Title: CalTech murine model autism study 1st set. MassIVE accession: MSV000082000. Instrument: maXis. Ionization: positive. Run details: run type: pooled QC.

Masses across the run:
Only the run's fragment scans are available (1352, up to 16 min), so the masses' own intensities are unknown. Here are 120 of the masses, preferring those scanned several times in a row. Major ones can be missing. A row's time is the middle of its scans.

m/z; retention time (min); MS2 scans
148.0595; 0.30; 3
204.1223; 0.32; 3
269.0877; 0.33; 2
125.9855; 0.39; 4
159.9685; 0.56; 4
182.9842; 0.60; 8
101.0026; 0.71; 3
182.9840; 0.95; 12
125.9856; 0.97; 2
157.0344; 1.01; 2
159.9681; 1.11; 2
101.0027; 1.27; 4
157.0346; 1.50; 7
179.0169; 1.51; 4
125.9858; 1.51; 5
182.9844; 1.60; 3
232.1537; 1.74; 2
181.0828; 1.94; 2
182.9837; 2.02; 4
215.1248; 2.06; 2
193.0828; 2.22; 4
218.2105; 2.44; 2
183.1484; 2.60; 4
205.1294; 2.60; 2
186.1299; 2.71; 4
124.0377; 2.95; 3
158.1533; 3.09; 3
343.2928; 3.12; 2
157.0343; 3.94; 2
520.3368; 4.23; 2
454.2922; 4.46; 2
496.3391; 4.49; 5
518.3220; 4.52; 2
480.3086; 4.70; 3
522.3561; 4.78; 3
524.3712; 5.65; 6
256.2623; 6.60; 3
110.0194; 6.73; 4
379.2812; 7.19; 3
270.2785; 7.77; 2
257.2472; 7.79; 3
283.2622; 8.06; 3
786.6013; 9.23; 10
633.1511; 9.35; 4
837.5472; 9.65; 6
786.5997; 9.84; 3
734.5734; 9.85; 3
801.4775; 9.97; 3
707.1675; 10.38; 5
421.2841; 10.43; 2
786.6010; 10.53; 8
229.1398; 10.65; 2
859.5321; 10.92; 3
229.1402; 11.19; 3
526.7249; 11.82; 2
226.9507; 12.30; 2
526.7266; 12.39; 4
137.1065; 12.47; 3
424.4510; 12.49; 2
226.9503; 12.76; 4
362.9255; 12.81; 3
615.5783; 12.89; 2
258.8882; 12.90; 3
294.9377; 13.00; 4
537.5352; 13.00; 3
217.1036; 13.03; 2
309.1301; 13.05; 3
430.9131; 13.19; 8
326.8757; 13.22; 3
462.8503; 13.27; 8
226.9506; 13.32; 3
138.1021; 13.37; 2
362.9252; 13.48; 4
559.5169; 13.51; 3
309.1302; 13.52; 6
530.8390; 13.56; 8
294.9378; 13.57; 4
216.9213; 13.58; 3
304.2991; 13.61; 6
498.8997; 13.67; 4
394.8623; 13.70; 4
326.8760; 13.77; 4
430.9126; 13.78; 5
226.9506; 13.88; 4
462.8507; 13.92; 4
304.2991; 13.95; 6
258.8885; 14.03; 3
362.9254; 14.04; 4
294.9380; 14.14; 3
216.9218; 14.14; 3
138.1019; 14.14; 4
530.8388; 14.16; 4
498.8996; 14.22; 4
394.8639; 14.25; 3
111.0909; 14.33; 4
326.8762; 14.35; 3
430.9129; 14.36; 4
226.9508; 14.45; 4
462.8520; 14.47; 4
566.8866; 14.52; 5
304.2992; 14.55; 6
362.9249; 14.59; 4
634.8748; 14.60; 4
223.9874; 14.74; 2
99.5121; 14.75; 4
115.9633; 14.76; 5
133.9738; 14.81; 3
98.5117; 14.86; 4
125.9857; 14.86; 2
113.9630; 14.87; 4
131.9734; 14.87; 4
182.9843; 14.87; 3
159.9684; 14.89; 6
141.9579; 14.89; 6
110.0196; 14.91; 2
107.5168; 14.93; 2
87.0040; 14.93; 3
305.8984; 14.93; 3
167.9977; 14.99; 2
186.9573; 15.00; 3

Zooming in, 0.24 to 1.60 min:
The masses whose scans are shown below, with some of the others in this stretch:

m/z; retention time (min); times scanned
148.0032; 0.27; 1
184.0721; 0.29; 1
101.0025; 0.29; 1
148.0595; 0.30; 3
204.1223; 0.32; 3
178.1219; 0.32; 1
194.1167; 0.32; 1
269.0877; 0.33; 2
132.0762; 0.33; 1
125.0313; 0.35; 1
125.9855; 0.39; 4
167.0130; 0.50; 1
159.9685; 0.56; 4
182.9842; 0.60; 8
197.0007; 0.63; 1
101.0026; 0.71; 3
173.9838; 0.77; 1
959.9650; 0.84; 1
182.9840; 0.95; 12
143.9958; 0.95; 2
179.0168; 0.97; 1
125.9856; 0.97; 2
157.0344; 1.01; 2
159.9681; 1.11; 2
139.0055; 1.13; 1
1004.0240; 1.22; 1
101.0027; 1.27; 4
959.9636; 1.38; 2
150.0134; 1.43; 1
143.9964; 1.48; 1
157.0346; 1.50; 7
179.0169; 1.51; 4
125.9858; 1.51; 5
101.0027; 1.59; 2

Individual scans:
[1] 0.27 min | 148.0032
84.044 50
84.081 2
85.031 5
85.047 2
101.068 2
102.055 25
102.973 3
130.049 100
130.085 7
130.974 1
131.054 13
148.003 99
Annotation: Best ion formula, uncertain: C2H7NNaO3S+.

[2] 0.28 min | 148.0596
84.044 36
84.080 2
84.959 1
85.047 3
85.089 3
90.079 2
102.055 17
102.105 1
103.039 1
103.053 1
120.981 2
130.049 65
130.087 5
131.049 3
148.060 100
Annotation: glutamic acid, NC(CCC(=O)O)C(=O)O; C5H9NO4, [M+H]+. No standard was run. Class: Carboxylic acids and derivatives.
Peaks:
  m/z 84.044 C4H6NO+ (CH2O2 + H2O lost)
  m/z 102.055 C4H8NO2+ (CH2O2 lost)
  m/z 130.049 C5H8NO3+ (H2O lost)
  m/z 148.060 C5H10NO4+ precursor
Structure candidates for C5H9NO4 [M+H]+, most likely first:
  glutamic acid, NC(CCC(=O)O)C(=O)O, p=0.93
  other, p=0.07

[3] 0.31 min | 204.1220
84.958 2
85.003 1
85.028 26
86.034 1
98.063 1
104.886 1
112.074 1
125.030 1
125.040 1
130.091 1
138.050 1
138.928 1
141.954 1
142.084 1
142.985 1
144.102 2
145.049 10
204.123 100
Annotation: The ion is C9H18NO4+.
Peaks:
  m/z 85.028 C4H5O2+
  m/z 144.102 C7H14NO2+ (C2H4O2 lost)
  m/z 145.049 C6H9O4+ (C3H9N lost)
  m/z 204.123 C9H18NO4+ precursor

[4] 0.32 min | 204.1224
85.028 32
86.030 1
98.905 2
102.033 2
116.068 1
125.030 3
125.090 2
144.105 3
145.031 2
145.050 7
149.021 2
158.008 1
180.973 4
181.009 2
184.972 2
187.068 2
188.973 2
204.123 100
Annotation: The ion is C9H18NO4+.
Peaks:
  m/z 85.028 C4H5O2+
  m/z 102.033 C7H4N+
  m/z 145.050 C6H9O4+ (C3H9N lost)
  m/z 204.123 C9H18NO4+ precursor

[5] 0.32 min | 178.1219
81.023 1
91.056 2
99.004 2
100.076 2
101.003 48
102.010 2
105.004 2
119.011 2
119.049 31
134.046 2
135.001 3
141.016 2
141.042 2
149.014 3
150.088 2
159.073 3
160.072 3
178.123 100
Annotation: The ion is C11H16NO+. A better scan would help confirm this.

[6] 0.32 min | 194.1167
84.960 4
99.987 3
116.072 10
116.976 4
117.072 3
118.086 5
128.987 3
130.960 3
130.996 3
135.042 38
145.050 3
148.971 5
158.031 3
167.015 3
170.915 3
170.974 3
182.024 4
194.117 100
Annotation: Likely formula C11H15NO2 ([M+H]+, ion C11H16NO2+).

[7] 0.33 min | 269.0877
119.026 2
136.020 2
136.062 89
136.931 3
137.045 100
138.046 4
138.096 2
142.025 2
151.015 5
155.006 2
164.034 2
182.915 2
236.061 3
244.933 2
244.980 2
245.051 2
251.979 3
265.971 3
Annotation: Likely Inosine, O=c1nc[nH]c2c1ncn2C1OC(CO)C(O)C1O (C10H12N4O5, [M+H]+). Class: Purine nucleosides.
Peaks:
  m/z 136.062 C7H8N2O+•
  m/z 137.045 C5H5N4O+
Structure candidates for C10H12N4O5 [M+H]+, most likely first:
  Inosine, O=c1nc[nH]c2c1ncn2C1OC(CO)C(O)C1O, p=0.88
  other, p=0.12

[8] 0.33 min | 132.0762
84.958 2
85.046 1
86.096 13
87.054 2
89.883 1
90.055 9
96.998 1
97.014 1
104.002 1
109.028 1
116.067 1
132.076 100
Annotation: The ion is C4H10N3O2+.

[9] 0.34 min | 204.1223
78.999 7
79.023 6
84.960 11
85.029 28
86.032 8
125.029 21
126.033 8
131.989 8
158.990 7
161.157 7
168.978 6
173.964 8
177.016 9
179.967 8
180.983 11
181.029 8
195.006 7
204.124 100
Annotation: Best ion formula, uncertain: C9H18NO4+.

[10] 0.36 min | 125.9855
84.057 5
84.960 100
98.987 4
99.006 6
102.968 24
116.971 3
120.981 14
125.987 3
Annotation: Probably not a sample metabolite as such: calcium adduct ion, CaC3H4NO2+.

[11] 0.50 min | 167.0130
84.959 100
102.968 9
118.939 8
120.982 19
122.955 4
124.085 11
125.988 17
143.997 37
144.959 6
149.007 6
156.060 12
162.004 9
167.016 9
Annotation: Reads as inorganic or metal-containing ion.

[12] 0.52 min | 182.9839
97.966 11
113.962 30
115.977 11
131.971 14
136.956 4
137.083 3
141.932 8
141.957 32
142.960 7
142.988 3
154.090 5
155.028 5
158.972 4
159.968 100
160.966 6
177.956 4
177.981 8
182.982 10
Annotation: Reads as inorganic or metal-containing ion.

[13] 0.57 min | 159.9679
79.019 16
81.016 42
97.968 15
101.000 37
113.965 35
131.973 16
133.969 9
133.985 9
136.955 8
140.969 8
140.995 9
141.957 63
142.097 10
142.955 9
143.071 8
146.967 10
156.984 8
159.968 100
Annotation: Neutral losses: H2O to 141.957, CO to 131.973.

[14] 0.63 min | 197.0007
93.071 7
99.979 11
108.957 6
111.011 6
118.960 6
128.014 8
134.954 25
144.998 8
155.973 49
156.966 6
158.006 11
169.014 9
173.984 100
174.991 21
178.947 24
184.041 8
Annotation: Reads as inorganic or metal-containing ion. A better scan would help confirm this.

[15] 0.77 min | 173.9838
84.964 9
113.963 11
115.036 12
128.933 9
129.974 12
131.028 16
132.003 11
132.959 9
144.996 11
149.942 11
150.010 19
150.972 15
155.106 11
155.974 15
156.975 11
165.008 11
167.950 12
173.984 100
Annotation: Reads as inorganic or metal-containing ion. A better scan would help confirm this.

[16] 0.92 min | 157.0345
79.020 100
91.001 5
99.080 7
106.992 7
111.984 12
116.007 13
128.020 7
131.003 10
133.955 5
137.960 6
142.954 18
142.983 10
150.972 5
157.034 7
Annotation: The ion is C4H13O2S2+. A better scan would help confirm this.
Peaks:
  m/z 79.020 C2H7OS+ (C2H6OS lost)
  m/z 157.034 C4H13O2S2+ precursor

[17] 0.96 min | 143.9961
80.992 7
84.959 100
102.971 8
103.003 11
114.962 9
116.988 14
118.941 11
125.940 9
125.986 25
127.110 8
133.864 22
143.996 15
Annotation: Reads as inorganic or metal-containing ion.

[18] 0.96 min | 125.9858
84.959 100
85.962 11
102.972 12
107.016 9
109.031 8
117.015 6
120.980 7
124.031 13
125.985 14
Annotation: Reads as inorganic or metal-containing ion.

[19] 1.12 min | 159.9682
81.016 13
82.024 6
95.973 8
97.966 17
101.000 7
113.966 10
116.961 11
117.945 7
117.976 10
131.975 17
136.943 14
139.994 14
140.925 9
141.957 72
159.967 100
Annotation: Reads as inorganic or metal-containing ion. A better scan would help confirm this.

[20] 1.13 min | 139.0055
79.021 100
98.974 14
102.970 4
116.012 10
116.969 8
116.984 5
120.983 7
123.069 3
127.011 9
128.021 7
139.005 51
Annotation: Likely formula C3H6O4S ([M+H]+, ion C3H7O4S+). A better scan would help confirm this.
Peaks:
  m/z 98.974 H3O4S+ (C3H4 lost)
  m/z 139.005 C3H7O4S+ precursor

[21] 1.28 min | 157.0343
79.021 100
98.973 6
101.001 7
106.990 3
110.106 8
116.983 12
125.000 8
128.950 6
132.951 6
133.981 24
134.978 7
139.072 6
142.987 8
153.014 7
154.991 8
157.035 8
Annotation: The ion is C4H13O2S2+.
Peaks:
  m/z 79.021 C2H7OS+ (C2H6OS lost)
  m/z 157.035 C4H13O2S2+ precursor

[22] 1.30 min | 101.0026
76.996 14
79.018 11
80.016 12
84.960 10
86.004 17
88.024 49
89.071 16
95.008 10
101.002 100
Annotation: Not annotated.

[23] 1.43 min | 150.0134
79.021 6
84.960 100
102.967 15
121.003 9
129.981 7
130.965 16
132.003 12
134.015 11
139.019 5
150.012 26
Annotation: Reads as inorganic or metal-containing ion.

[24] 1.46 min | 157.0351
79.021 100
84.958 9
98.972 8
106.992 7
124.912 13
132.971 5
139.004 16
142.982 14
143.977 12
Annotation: The ion is C4H13O2S2+. A better scan would help confirm this.
Peaks:
  m/z 79.021 C2H7OS+ (C2H6OS lost)

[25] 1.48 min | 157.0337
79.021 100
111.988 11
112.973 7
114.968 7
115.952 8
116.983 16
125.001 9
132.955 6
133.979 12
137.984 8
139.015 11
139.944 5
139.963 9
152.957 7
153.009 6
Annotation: The ion is C4H13O2S2+. A better scan would help confirm this.
Peaks:
  m/z 79.021 C2H7OS+ (C2H6OS lost)

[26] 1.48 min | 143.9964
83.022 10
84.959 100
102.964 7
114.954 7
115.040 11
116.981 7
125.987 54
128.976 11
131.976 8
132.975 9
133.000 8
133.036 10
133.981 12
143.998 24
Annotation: Reads as inorganic or metal-containing ion.

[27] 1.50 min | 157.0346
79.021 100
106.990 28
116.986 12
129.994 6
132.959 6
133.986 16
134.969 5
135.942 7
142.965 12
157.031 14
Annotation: The ion is C4H13O2S2+.
Peaks:
  m/z 79.021 C2H7OS+ (C2H6OS lost)

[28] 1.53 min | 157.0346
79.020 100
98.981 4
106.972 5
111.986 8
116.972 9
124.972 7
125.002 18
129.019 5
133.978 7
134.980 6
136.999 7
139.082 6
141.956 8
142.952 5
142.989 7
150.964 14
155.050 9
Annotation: The ion is C4H13O2S2+. A better scan would help confirm this.
Peaks:
  m/z 79.020 C2H7OS+ (C2H6OS lost)

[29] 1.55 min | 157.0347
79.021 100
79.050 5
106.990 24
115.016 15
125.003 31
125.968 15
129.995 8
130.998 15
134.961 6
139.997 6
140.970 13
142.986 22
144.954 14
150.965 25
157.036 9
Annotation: The ion is C4H13O2S2+. A better scan would help confirm this. Much of the strong signal is not assigned to this ion.

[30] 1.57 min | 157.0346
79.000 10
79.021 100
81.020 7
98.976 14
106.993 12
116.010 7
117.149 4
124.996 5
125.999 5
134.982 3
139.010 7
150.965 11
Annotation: The ion is C4H13O2S2+.
Peaks:
  m/z 79.021 C2H7OS+ (C2H6OS lost)

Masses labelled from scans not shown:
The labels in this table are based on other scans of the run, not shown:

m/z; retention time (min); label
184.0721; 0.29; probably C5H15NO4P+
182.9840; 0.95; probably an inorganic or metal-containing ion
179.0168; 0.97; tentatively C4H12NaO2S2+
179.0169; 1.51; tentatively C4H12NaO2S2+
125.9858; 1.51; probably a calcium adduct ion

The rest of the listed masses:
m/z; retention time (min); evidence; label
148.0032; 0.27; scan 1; tentatively C2H7NNaO3S+
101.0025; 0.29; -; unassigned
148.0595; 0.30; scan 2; glutamic acid, C5H9NO4 [M+H]+
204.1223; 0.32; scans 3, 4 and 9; C9H18NO4+
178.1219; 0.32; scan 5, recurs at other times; probably C11H16NO+ (perhaps background, or a peak's tail)
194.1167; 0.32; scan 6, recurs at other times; probably C11H15NO2 [M+H]+ (perhaps background, or a peak's tail)
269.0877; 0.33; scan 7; likely Inosine, C10H12N4O5 [M+H]+
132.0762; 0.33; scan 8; probably C4H10N3O2+
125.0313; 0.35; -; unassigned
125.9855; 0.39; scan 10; probably a calcium adduct ion
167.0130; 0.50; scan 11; probably an inorganic or metal-containing ion
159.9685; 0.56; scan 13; unassigned
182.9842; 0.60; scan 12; probably an inorganic or metal-containing ion
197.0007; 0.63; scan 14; probably an inorganic or metal-containing ion
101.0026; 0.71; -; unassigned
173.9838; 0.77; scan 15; probably an inorganic or metal-containing ion
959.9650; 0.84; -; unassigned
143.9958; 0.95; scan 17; probably an inorganic or metal-containing ion
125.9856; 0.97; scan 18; probably an inorganic or metal-containing ion
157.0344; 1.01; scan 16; probably C4H13O2S2+
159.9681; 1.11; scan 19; probably an inorganic or metal-containing ion
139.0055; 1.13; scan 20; probably C3H6O4S [M+H]+
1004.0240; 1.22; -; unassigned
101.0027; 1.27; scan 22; unassigned
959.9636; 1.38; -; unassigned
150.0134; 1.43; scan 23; probably an inorganic or metal-containing ion
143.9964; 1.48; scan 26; probably an inorganic or metal-containing ion
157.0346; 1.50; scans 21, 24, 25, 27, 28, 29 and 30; C4H13O2S2+
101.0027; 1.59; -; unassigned